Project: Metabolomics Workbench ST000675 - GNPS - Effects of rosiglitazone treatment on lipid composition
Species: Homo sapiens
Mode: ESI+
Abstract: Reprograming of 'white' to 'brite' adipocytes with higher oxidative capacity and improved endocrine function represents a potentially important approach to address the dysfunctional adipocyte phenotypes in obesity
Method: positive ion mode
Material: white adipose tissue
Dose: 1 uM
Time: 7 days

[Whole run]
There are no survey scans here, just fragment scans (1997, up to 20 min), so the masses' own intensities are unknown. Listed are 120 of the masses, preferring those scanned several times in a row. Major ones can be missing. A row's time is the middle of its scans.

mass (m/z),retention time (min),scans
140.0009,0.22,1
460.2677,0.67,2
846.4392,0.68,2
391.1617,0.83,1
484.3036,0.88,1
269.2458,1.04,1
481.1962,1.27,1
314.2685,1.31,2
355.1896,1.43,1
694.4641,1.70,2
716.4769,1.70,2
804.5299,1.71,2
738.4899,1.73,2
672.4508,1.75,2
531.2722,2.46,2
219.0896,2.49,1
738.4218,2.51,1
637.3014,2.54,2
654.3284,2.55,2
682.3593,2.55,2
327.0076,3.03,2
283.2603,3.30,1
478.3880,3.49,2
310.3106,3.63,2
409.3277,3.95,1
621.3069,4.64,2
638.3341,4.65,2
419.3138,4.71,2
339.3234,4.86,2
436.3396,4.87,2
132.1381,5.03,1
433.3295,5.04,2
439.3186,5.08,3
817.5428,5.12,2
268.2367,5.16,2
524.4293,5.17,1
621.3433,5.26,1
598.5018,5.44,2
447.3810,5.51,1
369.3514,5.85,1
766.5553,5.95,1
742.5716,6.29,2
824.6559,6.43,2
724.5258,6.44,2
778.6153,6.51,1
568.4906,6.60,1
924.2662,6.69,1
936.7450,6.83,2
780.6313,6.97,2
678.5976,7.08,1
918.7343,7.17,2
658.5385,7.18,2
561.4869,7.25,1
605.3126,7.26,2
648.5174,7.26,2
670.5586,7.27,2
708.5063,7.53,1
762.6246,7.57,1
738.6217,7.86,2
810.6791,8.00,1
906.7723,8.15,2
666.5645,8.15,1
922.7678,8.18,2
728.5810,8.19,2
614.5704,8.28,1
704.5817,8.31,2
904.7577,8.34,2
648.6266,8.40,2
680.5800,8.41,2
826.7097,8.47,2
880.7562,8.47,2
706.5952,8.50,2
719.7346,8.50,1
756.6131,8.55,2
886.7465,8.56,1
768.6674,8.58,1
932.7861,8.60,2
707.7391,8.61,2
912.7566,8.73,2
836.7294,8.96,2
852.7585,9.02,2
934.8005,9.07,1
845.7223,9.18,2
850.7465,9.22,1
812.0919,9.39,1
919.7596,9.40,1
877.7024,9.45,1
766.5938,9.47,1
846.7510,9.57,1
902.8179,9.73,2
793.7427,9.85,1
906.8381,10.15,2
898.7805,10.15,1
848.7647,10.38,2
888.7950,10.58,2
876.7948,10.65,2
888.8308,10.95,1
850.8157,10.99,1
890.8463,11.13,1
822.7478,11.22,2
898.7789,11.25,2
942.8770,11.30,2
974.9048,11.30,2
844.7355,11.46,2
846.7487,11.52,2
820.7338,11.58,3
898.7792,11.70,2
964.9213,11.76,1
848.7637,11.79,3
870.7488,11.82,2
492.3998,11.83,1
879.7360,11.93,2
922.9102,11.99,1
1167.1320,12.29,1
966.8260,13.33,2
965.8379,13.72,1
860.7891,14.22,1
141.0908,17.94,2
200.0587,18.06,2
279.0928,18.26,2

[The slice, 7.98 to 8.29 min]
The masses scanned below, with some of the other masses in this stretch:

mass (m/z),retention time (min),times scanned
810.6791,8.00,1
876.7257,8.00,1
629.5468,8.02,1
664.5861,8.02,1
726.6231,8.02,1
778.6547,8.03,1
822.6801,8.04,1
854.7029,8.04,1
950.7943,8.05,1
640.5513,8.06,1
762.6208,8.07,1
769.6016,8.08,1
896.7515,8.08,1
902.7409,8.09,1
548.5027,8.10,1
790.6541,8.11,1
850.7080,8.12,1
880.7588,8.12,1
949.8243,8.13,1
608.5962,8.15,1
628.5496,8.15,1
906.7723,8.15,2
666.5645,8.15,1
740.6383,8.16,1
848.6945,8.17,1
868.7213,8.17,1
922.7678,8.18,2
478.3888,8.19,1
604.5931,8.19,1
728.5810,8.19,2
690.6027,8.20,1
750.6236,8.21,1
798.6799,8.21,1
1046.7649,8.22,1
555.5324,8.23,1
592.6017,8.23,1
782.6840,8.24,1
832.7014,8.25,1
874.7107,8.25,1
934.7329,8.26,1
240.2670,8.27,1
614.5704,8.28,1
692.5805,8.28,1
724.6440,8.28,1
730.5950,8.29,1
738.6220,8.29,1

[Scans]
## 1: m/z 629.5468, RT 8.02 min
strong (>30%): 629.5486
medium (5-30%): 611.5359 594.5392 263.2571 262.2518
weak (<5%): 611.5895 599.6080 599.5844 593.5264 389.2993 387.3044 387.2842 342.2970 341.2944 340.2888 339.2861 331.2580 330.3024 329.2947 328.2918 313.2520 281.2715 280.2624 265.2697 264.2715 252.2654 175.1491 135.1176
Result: The ion is C41H73O4+.

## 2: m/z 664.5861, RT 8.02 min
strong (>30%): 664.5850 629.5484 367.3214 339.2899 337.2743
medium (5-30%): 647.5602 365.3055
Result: Fragments are those of a diacylglycerol. Mass fits DG 38:3, C41H74O5, as [M+NH4]+.
Fragment ions: 337.2743 = C21H37O3+ | 339.2899 = C21H39O3+ | 365.3055 = C23H41O3+ | 367.3214 = C23H43O3+ | 629.5484 = C41H73O4+ (H2O + NH3 lost) | 647.5602 = C41H75O5+ (NH3 lost) | 664.5850 = precursor

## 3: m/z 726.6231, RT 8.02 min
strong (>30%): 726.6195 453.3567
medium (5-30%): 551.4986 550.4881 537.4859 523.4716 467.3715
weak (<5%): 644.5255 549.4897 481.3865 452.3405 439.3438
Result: Tentative composition C43H84NO7+.
Fragment ions: 439.3438 = C26H47O5+ | 453.3567 = C27H49O5+ | 467.3715 = C28H51O5+ | 481.3865 = C29H53O5+ | 523.4716 = C33H63O4+ | 537.4859 = C34H65O4+ (C9H19NO3 lost) | 549.4897 = C35H65O4+ (C8H19NO3 lost) | 551.4986 = C35H67O4+ (C8H17NO3 lost) | 726.6195 = precursor

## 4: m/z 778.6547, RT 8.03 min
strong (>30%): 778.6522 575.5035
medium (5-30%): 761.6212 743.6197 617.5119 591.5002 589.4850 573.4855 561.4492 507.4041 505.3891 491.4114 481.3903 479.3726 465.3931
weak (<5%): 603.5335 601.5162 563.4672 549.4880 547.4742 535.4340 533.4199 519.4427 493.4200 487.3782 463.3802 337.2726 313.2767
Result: Tentative composition C47H88NO7+.
Fragment ions: 337.2726 = C21H37O3+ | 463.3802 = C29H51O4+ | 465.3931 = C29H53O4+ | 479.3726 = C29H51O5+ | 481.3903 = C29H53O5+ | 491.4114 = C31H55O4+ | 505.3891 = C31H53O5+ | 507.4041 = C31H55O5+ | 519.4427 = C33H59O4+ | 533.4199 = C33H57O5+ | 535.4340 = C33H59O5+ | 547.4742 = C35H63O4+ | 549.4880 = C35H65O4+ | 561.4492 = C35H61O5+ | 563.4672 = C35H63O5+ | 573.4855 = C37H65O4+ | 575.5035 = C37H67O4+ | 589.4850 = C37H65O5+ (C10H23NO2 lost) | 591.5002 = C37H67O5+ (C10H21NO2 lost) | 603.5335 = C39H71O4+ (C8H17NO3 lost) | 617.5119 = C39H69O5+ (C8H19NO2 lost) | 743.6197 = C47H83O6+ (H2O + NH3 lost) | 778.6522 = precursor

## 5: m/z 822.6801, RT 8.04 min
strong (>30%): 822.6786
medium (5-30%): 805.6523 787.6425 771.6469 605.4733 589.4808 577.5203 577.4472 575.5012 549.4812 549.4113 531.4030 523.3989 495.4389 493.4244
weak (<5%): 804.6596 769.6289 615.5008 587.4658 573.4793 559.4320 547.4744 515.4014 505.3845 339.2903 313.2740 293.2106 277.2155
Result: Tentative composition C49H92NO8+.
Fragment ions: 277.2155 = C18H29O2+ | 293.2106 = C18H29O3+ | 313.2740 = C19H37O3+ | 339.2903 = C21H39O3+ | 493.4244 = C31H57O4+ | 495.4389 = C31H59O4+ | 505.3845 = C31H53O5+ | 523.3989 = C31H55O6+ | 547.4744 = C35H63O4+ | 549.4113 = C33H57O6+ | 575.5012 = C37H67O4+ | 577.4472 = C35H61O6+ | 577.5203 = C37H69O4+ | 589.4808 = C37H65O5+ | 605.4733 = C37H65O6+ | 769.6289 = C49H85O6+ (2 H2O + NH3 lost) | 787.6425 = C49H87O7+ (H2O + NH3 lost) | 805.6523 = C49H89O8+ (NH3 lost) | 822.6786 = precursor

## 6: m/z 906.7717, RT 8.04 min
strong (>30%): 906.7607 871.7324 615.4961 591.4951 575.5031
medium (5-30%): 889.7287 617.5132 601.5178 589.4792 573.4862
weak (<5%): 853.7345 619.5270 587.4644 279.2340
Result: Tentative composition C55H104NO8+.
Fragment ions: 573.4862 = C37H65O4+ | 575.5031 = C37H67O4+ | 589.4792 = C37H65O5+ | 591.4951 = C37H67O5+ | 601.5178 = C39H69O4+ | 617.5132 = C39H69O5+ | 619.5270 = C39H71O5+ | 871.7324 = C55H99O7+ (H2O + NH3 lost)

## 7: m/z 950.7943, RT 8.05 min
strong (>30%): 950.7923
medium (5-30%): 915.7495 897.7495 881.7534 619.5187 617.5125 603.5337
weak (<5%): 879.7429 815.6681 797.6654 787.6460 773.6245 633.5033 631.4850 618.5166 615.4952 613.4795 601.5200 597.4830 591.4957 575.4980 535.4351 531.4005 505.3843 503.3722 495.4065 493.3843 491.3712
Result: Tentative composition C57H108NO9+.
Fragment ions: 495.4065 = C30H55O5+ | 503.3722 = C31H51O5+ | 535.4351 = C33H59O5+ | 591.4957 = C37H67O5+ | 601.5200 = C39H69O4+ | 603.5337 = C39H71O4+ | 617.5125 = C39H69O5+ | 619.5187 = C35H71O8+ | 633.5033 = C39H69O6+ | 879.7429 = C57H99O6+ | 897.7495 = C57H101O7+ (2 H2O + NH3 lost) | 950.7923 = precursor

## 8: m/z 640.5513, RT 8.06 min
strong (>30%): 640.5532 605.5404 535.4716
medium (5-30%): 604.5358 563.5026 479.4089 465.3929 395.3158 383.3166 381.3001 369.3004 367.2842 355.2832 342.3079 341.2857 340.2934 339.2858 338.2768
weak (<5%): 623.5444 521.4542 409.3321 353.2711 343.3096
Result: Tentative composition C38H74NO6+.
Fragment ions: 341.2857 = C24H37O+ | 355.2832 = C21H39O4+ | 367.2842 = C22H39O4+ | 369.3004 = C22H41O4+ | 381.3001 = C23H41O4+ | 383.3166 = C23H43O4+ | 395.3158 = C24H43O4+ | 409.3321 = C25H45O4+ | 465.3929 = C29H53O4+ (C9H21NO2 lost) | 479.4089 = C30H55O4+ (C8H19NO2 lost) | 535.4716 = C34H63O4+ (C4H11NO2 lost) | 563.5026 = C36H67O4+ (C2H7NO2 lost) | 640.5532 = precursor

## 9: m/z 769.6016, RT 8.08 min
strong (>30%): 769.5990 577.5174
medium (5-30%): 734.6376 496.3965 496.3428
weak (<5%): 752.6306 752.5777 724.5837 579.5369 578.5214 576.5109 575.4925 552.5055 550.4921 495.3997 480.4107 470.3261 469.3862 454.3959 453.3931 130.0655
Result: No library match. No confident formula. Precursor loses NH3 to 752.5777. By mass alone: 130.0655 C9H8N+.

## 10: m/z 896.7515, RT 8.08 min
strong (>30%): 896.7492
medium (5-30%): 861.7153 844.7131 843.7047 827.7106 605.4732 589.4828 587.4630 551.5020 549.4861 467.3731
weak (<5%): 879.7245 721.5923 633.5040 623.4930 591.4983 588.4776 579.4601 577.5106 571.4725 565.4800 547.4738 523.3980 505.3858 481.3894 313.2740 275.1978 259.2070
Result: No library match. No confident formula. Precursor loses NH3 to 879.7245, H2O + NH3 to 861.7153.

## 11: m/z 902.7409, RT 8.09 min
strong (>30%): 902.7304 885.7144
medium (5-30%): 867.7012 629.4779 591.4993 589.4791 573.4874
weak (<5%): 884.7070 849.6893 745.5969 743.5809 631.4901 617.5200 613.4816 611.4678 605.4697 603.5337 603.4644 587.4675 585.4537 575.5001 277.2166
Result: Tentative composition C55H100NO8+.
Fragment ions: 277.2166 = C18H29O2+ | 573.4874 = C37H65O4+ | 575.5001 = C37H67O4+ | 587.4675 = C37H63O5+ | 589.4791 = C37H65O5+ | 591.4993 = C37H67O5+ | 603.4644 = C37H63O6+ | 603.5337 = C39H71O4+ | 613.4816 = C39H65O5+ | 629.4779 = C39H65O6+ | 631.4901 = C39H67O6+ | 745.5969 = C46H81O7+ (C9H19NO lost) | 849.6893 = C55H93O6+ (2 H2O + NH3 lost) | 867.7012 = C55H95O7+ (H2O + NH3 lost) | 885.7144 = C55H97O8+ (NH3 lost)

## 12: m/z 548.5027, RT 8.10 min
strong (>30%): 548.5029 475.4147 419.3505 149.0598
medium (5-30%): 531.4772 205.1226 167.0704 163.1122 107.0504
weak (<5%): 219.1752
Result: Likely Irganox 1076, CCCCCCCCCCCCCCCCCCOC(=O)CCc1cc(C(C)(C)C)c(O)c(C(C)(C)C)c1 or a close isomer (C35H62O3, [M+NH4]+).
Fragment ions: 107.0504 = C7H7O+ | 149.0598 = C9H9O2+ | 163.1122 = C11H15O+ | 167.0704 = C9H11O3+ | 205.1226 = C13H17O2+ | 419.3505 = C27H47O3+ (C8H19N lost) | 475.4147 = C31H55O3+ (C4H11N lost) | 531.4772 = C35H63O3+ (NH3 lost) | 548.5029 = precursor

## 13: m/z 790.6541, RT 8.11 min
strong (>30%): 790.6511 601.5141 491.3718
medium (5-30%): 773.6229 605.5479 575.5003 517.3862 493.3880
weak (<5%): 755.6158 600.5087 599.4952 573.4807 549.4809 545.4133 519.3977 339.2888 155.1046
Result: Tentative composition C48H88NO7+.
Fragment ions: 491.3718 = C30H51O5+ | 493.3880 = C30H53O5+ | 517.3862 = C32H53O5+ | 575.5003 = C37H67O4+ | 601.5141 = C39H69O4+ (C9H19NO3 lost) | 605.5479 = C39H73O4+ (C9H15NO3 lost) | 755.6158 = C48H83O6+ (H2O + NH3 lost) | 773.6229 = C48H85O7+ (NH3 lost) | 790.6511 = precursor

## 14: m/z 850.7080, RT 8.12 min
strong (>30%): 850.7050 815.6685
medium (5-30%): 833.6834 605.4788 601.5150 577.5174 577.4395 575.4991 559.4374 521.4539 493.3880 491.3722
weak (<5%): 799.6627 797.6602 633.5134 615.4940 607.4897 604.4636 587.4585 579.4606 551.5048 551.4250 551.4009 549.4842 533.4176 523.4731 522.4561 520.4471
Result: Tentative composition C51H96NO8+.
Fragment ions: 491.3722 = C30H51O5+ | 493.3880 = C30H53O5+ | 521.4539 = C33H61O4+ | 523.4731 = C33H63O4+ | 533.4176 = C33H57O5+ | 549.4842 = C35H65O4+ | 551.5048 = C35H67O4+ | 575.4991 = C37H67O4+ | 577.5174 = C37H69O4+ | 579.4606 = C35H63O6+ | 601.5150 = C39H69O4+ | 605.4788 = C37H65O6+ | 607.4897 = C37H67O6+ | 633.5134 = C39H69O6+ | 797.6602 = C51H89O6+ (2 H2O + NH3 lost) | 815.6685 = C51H91O7+ (H2O + NH3 lost) | 833.6834 = C51H93O8+ (NH3 lost) | 850.7050 = precursor

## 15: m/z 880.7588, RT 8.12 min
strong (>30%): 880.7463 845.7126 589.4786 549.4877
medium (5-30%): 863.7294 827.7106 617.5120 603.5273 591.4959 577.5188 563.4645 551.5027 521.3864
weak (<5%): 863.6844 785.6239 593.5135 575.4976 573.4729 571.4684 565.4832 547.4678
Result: Tentative composition C53H102NO8+.

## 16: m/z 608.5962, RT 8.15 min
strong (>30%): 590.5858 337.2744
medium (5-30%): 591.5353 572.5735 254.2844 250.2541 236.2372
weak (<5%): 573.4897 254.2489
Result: The ion is C39H78NO3+.
Fragment ions: 236.2372 = C16H30N+ | 250.2541 = C17H32N+ | 254.2489 = C16H32NO+ | 254.2844 = C17H36N+ | 572.5735 = C39H74NO+ (2 H2O lost) | 590.5858 = C39H76NO2+ (H2O lost)

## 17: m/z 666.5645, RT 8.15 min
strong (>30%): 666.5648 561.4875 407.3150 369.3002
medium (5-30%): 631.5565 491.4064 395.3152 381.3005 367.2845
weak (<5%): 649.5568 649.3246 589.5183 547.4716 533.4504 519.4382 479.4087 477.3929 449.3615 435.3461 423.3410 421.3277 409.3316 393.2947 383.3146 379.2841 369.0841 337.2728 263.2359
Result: Level 3: TG 37:2 | C40H72O6 | [M+NH4]+.
Fragment ions: 263.2359 = C18H31O+ | 367.2845 = C22H39O4+ | 369.3002 = C22H41O4+ | 379.2841 = C23H39O4+ | 381.3005 = C23H41O4+ | 395.3152 = C24H43O4+ | 407.3150 = C25H43O4+ | 409.3316 = C25H45O4+ | 421.3277 = C26H45O4+ | 449.3615 = C28H49O4+ | 477.3929 = C30H53O4+ (C10H23NO2 lost) | 479.4087 = C30H55O4+ (C10H21NO2 lost) | 491.4064 = C31H55O4+ (C9H21NO2 lost) | 519.4382 = C33H59O4+ (C7H17NO2 lost) | 547.4716 = C35H63O4+ (C5H13NO2 lost) | 561.4875 = C36H65O4+ (C4H11NO2 lost) | 589.5183 = C38H69O4+ (C2H7NO2 lost) | 666.5648 = precursor

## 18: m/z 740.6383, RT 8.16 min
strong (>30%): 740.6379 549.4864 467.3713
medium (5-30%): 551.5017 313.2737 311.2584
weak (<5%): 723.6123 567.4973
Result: C44H86NO7+; most likely C44H82O7 as [M+NH4]+. No structure assigned.
Fragment ions: 311.2584 = C19H35O3+ | 313.2737 = C19H37O3+ | 467.3713 = C28H51O5+ | 549.4864 = C35H65O4+ (C9H21NO3 lost) | 551.5017 = C35H67O4+ (C9H19NO3 lost) | 567.4973 = C35H67O5+ (C9H19NO2 lost) | 740.6379 = precursor
Ranked candidates for C44H82O7 [M+NH4]+: CCCCCCCCCCCCCCCC(=O)OCC(COC(=O)CCCCCCCCCCCCCCC)OC(=O)CC(C)C(C)C(C)C=O: 0.14 | other: 0.86

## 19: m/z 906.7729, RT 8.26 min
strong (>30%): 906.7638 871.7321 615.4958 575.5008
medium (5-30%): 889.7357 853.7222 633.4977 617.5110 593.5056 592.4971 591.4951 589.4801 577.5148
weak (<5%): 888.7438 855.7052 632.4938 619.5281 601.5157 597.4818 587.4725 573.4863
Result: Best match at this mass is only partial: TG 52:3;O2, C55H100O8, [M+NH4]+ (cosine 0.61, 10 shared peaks). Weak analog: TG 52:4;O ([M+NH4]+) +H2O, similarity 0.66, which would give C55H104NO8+. No confident formula.

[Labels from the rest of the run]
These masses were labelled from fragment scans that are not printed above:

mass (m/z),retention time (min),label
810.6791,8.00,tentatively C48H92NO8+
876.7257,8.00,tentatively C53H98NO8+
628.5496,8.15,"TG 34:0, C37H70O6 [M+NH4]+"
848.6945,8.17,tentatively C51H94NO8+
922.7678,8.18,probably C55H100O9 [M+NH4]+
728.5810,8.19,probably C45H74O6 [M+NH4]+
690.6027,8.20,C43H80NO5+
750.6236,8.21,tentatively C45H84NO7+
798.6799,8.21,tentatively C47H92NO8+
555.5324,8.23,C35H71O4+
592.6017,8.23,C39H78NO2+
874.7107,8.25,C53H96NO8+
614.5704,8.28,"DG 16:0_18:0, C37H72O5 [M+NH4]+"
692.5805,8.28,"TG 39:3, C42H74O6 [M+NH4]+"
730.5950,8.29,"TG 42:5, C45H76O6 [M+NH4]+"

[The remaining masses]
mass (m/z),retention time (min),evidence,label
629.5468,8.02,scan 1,probably C41H73O4+
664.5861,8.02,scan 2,"DG 38:3, C41H74O5 [M+NH4]+"
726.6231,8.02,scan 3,tentatively C43H84NO7+
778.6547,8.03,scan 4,tentatively C47H88NO7+
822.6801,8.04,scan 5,tentatively C49H92NO8+
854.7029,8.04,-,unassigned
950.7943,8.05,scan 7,tentatively C57H108NO9+
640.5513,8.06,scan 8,tentatively C38H74NO6+
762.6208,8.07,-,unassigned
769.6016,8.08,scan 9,unassigned
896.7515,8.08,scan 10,unassigned
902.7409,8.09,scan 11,tentatively C55H100NO8+
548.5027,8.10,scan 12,"likely Irganox 1076 or an isomer, C35H62O3 [M+NH4]+, usually a lab contaminant"
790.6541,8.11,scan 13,tentatively C48H88NO7+
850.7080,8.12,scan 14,tentatively C51H96NO8+
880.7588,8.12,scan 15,tentatively C53H102NO8+
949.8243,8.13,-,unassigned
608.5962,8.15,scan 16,C39H78NO3+
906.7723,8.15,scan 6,tentatively C55H104NO8+
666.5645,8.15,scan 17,"TG 37:2, C40H72O6 [M+NH4]+"
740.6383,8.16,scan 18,probably C44H82O7 [M+NH4]+
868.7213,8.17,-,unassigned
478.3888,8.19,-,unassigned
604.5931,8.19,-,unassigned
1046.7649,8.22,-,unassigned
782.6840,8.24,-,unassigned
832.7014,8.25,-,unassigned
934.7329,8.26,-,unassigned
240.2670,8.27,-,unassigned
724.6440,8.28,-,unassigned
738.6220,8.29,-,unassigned